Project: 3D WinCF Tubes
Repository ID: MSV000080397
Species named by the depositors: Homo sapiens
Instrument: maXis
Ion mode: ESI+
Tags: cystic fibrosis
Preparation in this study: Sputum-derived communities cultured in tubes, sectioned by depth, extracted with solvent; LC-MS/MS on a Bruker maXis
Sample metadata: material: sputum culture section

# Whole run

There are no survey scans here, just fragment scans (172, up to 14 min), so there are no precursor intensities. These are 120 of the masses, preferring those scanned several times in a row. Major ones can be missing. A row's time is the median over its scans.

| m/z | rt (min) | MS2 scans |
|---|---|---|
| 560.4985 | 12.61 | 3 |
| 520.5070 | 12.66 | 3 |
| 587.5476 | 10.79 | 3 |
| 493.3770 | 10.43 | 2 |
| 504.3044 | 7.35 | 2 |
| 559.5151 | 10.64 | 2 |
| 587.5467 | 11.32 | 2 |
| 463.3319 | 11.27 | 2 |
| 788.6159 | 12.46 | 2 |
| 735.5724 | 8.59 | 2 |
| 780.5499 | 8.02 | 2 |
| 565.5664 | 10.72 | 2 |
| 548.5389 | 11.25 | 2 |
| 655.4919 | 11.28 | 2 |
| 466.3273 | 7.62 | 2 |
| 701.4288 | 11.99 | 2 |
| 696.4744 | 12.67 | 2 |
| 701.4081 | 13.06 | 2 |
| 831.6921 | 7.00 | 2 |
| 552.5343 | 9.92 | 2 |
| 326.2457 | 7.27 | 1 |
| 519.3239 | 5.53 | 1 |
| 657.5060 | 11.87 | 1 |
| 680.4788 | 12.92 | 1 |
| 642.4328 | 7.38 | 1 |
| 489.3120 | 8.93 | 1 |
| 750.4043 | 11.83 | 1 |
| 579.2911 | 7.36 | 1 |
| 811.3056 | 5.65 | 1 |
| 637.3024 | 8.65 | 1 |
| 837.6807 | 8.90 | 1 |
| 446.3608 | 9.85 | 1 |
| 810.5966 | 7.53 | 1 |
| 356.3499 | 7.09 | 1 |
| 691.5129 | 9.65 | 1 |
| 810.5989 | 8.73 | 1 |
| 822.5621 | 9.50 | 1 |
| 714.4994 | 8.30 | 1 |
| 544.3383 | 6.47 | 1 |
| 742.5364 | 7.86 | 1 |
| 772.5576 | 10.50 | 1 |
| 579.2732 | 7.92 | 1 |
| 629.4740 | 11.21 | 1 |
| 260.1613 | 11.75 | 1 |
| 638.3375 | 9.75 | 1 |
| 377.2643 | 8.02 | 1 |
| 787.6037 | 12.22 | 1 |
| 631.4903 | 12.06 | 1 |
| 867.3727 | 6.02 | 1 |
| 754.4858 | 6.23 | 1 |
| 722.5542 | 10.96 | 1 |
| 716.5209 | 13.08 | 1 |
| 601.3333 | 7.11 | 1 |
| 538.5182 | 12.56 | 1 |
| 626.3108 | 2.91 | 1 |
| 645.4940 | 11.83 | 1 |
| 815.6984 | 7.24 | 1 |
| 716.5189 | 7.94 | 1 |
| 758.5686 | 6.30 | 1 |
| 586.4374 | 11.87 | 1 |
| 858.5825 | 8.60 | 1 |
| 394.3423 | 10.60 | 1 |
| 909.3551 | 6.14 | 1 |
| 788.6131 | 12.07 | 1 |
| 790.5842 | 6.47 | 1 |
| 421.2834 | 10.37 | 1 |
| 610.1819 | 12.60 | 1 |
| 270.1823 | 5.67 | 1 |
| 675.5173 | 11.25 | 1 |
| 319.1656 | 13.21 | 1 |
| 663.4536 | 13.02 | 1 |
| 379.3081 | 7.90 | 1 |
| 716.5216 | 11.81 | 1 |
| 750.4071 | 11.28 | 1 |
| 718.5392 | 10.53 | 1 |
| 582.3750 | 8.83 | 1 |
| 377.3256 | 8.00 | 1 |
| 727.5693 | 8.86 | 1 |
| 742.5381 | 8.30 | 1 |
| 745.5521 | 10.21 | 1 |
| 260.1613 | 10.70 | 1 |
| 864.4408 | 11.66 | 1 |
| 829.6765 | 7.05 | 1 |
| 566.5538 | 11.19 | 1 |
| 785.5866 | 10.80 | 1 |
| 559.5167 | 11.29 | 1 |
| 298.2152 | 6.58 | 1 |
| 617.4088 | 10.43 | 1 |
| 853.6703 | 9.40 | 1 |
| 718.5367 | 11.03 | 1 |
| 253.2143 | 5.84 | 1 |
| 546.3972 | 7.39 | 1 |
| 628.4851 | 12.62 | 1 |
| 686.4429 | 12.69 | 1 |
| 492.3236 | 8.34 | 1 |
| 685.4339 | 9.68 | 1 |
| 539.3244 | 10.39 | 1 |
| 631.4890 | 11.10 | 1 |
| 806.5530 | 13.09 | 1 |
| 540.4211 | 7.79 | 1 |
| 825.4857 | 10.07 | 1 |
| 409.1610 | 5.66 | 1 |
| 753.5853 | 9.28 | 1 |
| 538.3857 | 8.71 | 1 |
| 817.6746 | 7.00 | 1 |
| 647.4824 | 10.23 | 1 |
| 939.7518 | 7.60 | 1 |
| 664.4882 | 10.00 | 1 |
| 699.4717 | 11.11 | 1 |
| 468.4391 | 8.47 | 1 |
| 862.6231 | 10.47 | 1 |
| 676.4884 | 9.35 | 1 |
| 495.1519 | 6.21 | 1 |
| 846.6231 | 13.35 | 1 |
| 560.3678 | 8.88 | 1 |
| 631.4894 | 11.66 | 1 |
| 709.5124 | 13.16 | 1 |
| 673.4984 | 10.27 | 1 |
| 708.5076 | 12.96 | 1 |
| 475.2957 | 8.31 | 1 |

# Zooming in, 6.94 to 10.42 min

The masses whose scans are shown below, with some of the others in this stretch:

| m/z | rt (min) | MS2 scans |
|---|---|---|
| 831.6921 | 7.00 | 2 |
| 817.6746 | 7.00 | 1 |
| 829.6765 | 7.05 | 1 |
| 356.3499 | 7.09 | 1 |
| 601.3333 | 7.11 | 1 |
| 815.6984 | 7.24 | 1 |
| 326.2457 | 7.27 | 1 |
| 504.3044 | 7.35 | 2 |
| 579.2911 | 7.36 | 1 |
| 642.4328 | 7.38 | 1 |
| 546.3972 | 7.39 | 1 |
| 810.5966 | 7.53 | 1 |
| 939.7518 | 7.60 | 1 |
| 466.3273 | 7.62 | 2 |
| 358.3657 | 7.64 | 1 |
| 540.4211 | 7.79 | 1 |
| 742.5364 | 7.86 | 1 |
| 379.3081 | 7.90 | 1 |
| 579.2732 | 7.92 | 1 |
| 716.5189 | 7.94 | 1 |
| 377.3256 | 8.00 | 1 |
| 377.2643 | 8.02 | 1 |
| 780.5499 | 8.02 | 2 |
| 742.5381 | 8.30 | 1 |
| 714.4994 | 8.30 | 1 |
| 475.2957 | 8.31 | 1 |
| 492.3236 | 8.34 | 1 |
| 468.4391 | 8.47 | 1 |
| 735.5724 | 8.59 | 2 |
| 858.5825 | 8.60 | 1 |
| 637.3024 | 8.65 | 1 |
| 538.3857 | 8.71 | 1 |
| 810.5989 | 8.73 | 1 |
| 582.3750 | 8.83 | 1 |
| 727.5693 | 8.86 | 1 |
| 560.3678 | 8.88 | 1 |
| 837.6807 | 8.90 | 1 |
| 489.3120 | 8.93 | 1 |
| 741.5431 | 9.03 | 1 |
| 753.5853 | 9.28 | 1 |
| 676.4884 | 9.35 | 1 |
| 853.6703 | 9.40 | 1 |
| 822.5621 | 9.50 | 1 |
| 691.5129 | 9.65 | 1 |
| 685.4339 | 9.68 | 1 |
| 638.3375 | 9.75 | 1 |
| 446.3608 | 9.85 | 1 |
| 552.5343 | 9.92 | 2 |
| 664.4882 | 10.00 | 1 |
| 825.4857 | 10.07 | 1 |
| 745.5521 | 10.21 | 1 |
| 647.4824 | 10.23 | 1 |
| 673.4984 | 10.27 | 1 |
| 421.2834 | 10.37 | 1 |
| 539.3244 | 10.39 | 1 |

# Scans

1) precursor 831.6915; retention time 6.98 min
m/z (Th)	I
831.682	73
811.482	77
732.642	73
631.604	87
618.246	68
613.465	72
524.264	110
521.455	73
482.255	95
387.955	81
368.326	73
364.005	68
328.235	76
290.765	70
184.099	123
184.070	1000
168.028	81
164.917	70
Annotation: Best ion formula, uncertain: C47H96N2O7P+. A better scan would help confirm this.

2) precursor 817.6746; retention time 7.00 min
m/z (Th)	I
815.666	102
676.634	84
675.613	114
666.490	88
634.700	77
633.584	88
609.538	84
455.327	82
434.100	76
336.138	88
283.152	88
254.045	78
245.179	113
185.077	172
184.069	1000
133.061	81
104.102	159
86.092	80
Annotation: Best ion formula, uncertain: C46H94N2O7P+. A better scan would help confirm this.

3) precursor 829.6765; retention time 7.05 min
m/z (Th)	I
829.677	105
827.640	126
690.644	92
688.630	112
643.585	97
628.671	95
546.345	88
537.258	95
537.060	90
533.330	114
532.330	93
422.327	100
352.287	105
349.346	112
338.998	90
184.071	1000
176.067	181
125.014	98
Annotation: Best ion formula, uncertain: C47H94N2O7P+. A better scan would help confirm this. Confidence 0.72.

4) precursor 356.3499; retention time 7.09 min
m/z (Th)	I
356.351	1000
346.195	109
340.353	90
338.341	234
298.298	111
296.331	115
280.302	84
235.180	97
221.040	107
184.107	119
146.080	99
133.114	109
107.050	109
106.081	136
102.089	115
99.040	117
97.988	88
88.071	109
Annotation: Best ion formula, uncertain: C22H46NO2+. A better scan would help confirm this.

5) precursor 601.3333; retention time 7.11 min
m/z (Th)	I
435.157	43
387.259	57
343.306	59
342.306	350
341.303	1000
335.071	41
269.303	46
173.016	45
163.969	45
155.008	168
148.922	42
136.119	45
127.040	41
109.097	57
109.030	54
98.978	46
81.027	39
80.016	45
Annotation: A weak lead: LPI 18:0, C27H53O12P, [M+H]+. A better scan would help confirm this. Confidence 0.53.

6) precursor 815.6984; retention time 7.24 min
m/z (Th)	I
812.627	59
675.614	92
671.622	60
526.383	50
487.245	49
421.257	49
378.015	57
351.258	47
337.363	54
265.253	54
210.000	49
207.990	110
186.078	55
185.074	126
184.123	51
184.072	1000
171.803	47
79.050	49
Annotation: Probably SM 42:1;O2, C47H95N2O6P, as [M+H]+. Confidence 0.75.

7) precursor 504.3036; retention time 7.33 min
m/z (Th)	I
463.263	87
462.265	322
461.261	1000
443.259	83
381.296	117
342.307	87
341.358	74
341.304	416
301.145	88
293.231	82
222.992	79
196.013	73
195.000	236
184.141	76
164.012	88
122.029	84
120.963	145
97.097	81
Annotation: Probably LPE 18:0, C23H48NO7P, as [M+Na]+. Confidence 0.75.

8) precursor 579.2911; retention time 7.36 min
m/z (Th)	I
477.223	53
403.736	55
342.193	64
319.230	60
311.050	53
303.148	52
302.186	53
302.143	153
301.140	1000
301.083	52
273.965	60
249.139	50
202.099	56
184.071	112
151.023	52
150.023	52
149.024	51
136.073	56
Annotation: Best ion formula, uncertain: C32H44NaO8+. A better scan would help confirm this. Confidence 0.70.

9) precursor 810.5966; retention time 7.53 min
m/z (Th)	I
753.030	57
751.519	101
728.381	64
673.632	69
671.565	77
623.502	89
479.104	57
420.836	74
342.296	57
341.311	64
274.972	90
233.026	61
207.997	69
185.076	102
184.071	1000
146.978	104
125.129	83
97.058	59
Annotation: Mass differences fit C3H9N to 751.519. Composition C46H85NO8P+; not identified further. A better scan would help confirm this.

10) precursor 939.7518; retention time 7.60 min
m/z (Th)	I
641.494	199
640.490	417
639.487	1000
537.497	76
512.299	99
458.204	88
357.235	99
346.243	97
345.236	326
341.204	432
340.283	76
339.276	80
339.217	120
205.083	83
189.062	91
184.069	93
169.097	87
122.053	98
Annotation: A weak lead: PC 46:4, C54H100NO8P, [M+NH4]+. Confidence 0.65.

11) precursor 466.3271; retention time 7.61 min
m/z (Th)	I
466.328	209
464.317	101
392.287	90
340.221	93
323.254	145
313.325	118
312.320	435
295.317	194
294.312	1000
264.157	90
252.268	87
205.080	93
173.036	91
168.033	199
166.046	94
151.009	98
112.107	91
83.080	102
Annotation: A weak lead: LPE O-18:1, C23H48NO6P, [M+H]+. Confidence 0.58.

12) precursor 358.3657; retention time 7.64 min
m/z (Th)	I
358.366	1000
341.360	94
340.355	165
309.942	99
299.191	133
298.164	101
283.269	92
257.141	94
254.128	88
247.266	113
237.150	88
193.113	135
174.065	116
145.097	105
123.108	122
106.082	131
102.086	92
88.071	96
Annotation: Mass differences fit H2O to 340.355. Best ion formula, uncertain: C22H48NO2+. A better scan would help confirm this.

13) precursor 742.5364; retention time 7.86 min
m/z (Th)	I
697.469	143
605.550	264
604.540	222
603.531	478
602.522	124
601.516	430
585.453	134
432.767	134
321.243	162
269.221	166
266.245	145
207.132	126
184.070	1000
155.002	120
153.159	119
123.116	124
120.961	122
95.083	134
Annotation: Mass differences fit C2H8NO4P to 601.516. Composition C41H77NO8P+; not identified further.

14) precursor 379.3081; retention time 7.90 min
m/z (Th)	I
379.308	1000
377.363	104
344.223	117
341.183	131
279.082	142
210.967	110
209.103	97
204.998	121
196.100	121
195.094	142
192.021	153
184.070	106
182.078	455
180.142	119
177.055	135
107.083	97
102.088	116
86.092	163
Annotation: Best ion formula, uncertain: C24H40N2Na+. A better scan would help confirm this. Some main peaks are unassigned, so the spectrum may be mixed.

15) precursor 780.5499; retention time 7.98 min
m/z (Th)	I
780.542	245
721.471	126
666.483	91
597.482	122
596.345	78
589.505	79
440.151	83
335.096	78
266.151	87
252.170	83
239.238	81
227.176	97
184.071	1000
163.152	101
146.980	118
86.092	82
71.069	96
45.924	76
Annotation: Mass differences fit C3H9N to 721.471. Likely formula C44H78NO8P ([M+H]+, ion C44H79NO8P+). Confidence 0.84. Likely class: Glycerophospholipids.

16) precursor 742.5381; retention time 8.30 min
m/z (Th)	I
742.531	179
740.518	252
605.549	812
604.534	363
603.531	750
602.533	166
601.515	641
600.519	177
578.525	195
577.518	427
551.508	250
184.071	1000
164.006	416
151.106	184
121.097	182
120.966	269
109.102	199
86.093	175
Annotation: Mass differences fit C2H8NO4P to 601.515. Best ion formula, uncertain: C41H77NO8P+. Confidence 0.84. Likely class: Glycerophospholipids.

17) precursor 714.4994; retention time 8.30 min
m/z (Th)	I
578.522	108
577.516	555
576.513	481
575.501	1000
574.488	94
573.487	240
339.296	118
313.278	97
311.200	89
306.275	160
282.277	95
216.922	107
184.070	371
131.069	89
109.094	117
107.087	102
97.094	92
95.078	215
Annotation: Best ion formula, uncertain: C39H73NO8P+. A better scan would help confirm this. Confidence 0.82.

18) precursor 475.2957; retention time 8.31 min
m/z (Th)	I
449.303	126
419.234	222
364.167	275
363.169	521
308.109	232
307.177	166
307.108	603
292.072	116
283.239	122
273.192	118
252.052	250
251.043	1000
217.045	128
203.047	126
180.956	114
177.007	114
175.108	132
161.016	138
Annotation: Mass differences fit C4H8 to 419.234. Best ion formula, uncertain: C28H44O4P+. A better scan would help confirm this. Some main peaks are unassigned, so the spectrum may be mixed.

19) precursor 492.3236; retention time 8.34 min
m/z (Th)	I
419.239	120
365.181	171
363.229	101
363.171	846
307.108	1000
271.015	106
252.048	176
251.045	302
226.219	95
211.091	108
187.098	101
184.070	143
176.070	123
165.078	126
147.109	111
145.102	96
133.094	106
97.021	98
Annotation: Best ion formula, uncertain: C28H47NO4P+. Another ion of the same compound would help confirm this. Confidence 0.59.

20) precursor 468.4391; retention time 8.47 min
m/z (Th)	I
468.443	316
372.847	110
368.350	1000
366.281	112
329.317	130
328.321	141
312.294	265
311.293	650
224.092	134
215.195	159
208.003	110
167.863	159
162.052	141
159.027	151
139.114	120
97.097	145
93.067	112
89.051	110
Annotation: Best ion formula, uncertain: C29H58NO3+.

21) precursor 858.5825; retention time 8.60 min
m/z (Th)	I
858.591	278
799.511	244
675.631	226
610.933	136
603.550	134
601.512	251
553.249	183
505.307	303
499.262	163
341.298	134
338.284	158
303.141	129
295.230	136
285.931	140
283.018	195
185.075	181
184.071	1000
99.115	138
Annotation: Mass differences fit C3H9N to 799.511. Best ion formula, uncertain: C46H85NO11P+. A better scan would help confirm this. Confidence 0.74.

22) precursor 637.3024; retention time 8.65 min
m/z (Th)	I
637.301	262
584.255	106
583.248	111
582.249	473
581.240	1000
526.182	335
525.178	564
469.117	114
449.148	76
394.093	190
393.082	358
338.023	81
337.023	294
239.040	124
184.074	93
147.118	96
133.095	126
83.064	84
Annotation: Mass differences fit C4H8 to 581.240. Best ion formula, uncertain: C33H51O8P2+. Confidence 0.58.
Structure candidates for C33H50O8P2 [M+H]+, most likely first:
  CC(C)(C)c1ccc(OP2(=O)OCC3(CO2)COP(=O)(Oc2ccc(C(C)(C)C)cc2C(C)(C)C)OC3)c(C(C)(C)C)c1, p=0.47
  something else, p=0.53

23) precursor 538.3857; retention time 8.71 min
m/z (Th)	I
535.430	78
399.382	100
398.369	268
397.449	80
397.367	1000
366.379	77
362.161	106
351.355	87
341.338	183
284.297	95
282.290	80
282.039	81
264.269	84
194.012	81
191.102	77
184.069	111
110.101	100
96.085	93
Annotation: Mass differences fit C2H8NO4P to 397.367. Best ion formula, uncertain: C27H57NO7P+. Confidence 0.84. Likely class: Glycerophospholipids.

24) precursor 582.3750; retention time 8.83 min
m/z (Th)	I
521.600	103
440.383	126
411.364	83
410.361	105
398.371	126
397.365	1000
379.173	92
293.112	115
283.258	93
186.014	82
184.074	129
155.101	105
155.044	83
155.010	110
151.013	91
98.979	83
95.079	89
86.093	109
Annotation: A weak lead: PS O-22:0, C28H56NO9P, [M+H]+. Confidence 0.58.

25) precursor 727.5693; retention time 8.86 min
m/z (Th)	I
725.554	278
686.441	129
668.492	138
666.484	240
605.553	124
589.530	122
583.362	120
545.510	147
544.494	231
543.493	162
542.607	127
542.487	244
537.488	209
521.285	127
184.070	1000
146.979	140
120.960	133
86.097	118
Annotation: Mass differences fit C3H9N to 668.492. Best ion formula, uncertain: C41H80N2O6P+. A better scan would help confirm this.

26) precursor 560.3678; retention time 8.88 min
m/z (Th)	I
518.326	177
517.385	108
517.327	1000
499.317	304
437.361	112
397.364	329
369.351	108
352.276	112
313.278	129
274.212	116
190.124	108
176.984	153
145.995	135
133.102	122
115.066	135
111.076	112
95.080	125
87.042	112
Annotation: Probably LPE 22:0, C27H56NO7P, as [M+Na]+. Confidence 0.75.

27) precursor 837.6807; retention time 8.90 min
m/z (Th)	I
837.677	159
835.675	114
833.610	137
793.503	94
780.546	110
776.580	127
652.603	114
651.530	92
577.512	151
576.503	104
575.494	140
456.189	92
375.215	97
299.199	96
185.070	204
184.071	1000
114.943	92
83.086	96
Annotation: Best ion formula, uncertain: C49H94N2O6P+. A better scan would help confirm this.

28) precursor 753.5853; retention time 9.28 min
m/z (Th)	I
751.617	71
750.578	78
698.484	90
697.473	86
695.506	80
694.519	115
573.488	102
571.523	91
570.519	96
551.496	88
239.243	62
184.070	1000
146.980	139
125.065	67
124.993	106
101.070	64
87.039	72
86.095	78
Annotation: Best ion formula, uncertain: C43H82N2O6P+. A better scan would help confirm this.

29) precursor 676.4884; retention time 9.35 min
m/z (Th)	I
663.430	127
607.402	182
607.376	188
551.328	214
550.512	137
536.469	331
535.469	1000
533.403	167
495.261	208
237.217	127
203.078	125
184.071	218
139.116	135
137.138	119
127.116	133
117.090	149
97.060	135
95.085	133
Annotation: Mass differences fit C2H8NO4P to 535.469. Best ion formula, uncertain: C36H71NO8P+. Confidence 0.75. Likely class: Glycerophospholipids.

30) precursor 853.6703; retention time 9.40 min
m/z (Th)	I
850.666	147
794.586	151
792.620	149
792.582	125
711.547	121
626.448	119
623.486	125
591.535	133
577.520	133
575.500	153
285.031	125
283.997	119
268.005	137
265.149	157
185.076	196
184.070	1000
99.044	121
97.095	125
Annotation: Best ion formula, uncertain: C49H94N2O7P+. A better scan would help confirm this.

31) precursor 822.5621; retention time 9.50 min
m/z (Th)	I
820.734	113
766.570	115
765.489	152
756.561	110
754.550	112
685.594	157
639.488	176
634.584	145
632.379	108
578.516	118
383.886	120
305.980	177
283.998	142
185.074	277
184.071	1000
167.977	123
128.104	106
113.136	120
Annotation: Best ion formula, uncertain: C46H81NO9P+.

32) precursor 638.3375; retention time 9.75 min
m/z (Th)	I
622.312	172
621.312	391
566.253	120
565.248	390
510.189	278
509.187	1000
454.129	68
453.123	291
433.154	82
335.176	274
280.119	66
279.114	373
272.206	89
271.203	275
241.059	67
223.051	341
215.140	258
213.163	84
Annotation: Mass differences fit NH3 to 621.312. Best ion formula, uncertain: C33H54NO7P2+. Confidence 0.58.
Structure candidates for C33H50O7P2 [M+NH4]+, most likely first:
  CC(C)(C)c1ccc(OP2OCC3(CO2)COP(=O)(Oc2ccc(C(C)(C)C)cc2C(C)(C)C)OC3)c(C(C)(C)C)c1, p=0.12
  something else, p=0.88

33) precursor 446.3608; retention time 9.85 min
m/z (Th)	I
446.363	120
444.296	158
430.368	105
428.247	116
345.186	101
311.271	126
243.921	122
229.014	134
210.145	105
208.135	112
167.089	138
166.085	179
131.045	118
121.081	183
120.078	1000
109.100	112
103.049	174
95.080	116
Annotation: Composition C28H48NO3+; not identified further.

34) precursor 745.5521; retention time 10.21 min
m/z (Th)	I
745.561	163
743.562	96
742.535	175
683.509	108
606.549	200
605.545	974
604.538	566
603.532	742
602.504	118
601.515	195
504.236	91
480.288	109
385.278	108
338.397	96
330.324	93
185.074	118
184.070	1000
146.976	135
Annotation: Best ion formula, uncertain: C40H78N2O8P+.

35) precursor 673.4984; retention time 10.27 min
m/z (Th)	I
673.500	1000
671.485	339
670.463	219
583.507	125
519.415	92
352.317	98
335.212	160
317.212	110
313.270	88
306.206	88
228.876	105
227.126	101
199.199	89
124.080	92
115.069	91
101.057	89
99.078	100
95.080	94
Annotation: Best ion formula, uncertain: C39H70NaO7+. Another ion of the same compound would help confirm this.

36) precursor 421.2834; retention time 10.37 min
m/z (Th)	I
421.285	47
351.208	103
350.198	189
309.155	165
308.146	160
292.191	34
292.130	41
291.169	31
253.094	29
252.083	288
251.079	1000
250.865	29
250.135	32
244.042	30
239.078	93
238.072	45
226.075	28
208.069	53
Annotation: Likely formula C27H36N2O2 ([M+H]+, ion C27H37N2O2+). A better scan would help confirm this. Confidence 0.84.
Structure candidates for C27H36N2O2 [M+H]+, most likely first:
  1-(2-ethylhexylamino)-4-(pentylamino)anthracene-9,10-dione, CCCCCNc1ccc(NCC(CC)CCCC)c2c1C(=O)c1ccccc1C2=O, p=0.30
  CCCCC(CC)CNc1ccc(NCCC(C)C)c2c1C(=O)c1ccccc1C2=O, p=0.13
  something else, p=0.57

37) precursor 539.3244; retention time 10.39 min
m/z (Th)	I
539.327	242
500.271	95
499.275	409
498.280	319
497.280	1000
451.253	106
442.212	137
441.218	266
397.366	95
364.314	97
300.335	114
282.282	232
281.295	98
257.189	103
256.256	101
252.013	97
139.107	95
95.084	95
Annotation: Best ion formula, uncertain: C31H49NaO4P+. Another ion of the same compound would help confirm this. Confidence 0.73.

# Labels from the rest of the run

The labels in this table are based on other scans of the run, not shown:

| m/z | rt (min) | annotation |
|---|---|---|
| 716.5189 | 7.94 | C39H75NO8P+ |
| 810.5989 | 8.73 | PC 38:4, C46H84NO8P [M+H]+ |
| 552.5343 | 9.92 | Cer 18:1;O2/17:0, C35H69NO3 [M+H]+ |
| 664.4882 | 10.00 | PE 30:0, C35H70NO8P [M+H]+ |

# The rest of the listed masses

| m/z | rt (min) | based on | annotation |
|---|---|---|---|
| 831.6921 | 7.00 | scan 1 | tentatively C47H96N2O7P+ |
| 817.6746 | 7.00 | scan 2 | tentatively C46H94N2O7P+ |
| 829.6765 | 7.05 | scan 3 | tentatively C47H94N2O7P+ |
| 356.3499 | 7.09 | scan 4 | tentatively C22H46NO2+ |
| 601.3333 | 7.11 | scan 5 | tentatively LPI 18:0, C27H53O12P [M+H]+ |
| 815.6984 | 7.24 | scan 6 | likely SM 42:1;O2, C47H95N2O6P [M+H]+ |
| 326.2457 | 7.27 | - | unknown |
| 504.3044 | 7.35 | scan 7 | likely LPE 18:0, C23H48NO7P [M+Na]+ |
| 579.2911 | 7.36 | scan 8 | tentatively C32H44NaO8+ |
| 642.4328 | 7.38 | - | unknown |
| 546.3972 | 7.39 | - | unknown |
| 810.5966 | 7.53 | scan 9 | probably C46H85NO8P+ |
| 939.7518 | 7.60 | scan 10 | tentatively PC 46:4, C54H100NO8P [M+NH4]+ |
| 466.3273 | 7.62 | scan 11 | tentatively LPE O-18:1, C23H48NO6P [M+H]+ |
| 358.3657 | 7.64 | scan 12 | tentatively C22H48NO2+ |
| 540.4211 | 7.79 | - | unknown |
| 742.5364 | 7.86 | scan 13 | probably C41H77NO8P+ |
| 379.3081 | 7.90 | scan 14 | tentatively C24H40N2Na+ (the spectrum may be mixed) |
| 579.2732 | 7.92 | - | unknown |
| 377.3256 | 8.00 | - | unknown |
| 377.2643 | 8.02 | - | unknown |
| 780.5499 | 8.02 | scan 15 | probably C44H78NO8P [M+H]+ |
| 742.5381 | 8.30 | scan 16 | tentatively C41H77NO8P+ |
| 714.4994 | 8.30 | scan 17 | tentatively C39H73NO8P+ |
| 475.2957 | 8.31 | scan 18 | tentatively C28H44O4P+ (the spectrum may be mixed) |
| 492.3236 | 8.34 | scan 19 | tentatively C28H47NO4P+ |
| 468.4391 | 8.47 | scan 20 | tentatively C29H58NO3+ |
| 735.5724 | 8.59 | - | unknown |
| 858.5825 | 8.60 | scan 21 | tentatively C46H85NO11P+ |
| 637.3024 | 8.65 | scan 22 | tentatively C33H51O8P2+ |
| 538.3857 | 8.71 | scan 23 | tentatively C27H57NO7P+ |
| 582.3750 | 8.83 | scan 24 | tentatively PS O-22:0, C28H56NO9P [M+H]+ |
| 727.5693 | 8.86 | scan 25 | tentatively C41H80N2O6P+ |
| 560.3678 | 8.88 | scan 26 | likely LPE 22:0, C27H56NO7P [M+Na]+ |
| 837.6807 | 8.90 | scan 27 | tentatively C49H94N2O6P+ |
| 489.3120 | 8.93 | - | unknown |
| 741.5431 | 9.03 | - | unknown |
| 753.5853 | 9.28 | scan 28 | tentatively C43H82N2O6P+ |
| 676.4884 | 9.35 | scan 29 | tentatively C36H71NO8P+ |
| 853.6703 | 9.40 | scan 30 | tentatively C49H94N2O7P+ |
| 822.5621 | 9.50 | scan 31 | tentatively C46H81NO9P+ |
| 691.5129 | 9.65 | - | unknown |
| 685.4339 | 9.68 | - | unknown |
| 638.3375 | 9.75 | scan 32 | tentatively C33H54NO7P2+ |
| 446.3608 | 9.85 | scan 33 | probably C28H48NO3+ |
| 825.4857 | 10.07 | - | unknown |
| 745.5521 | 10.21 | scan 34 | tentatively C40H78N2O8P+ |
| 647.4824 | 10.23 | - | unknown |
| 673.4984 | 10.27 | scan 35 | tentatively C39H70NaO7+ |
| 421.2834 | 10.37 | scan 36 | probably C27H36N2O2 [M+H]+ |
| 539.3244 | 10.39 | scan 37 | tentatively C31H49NaO4P+ |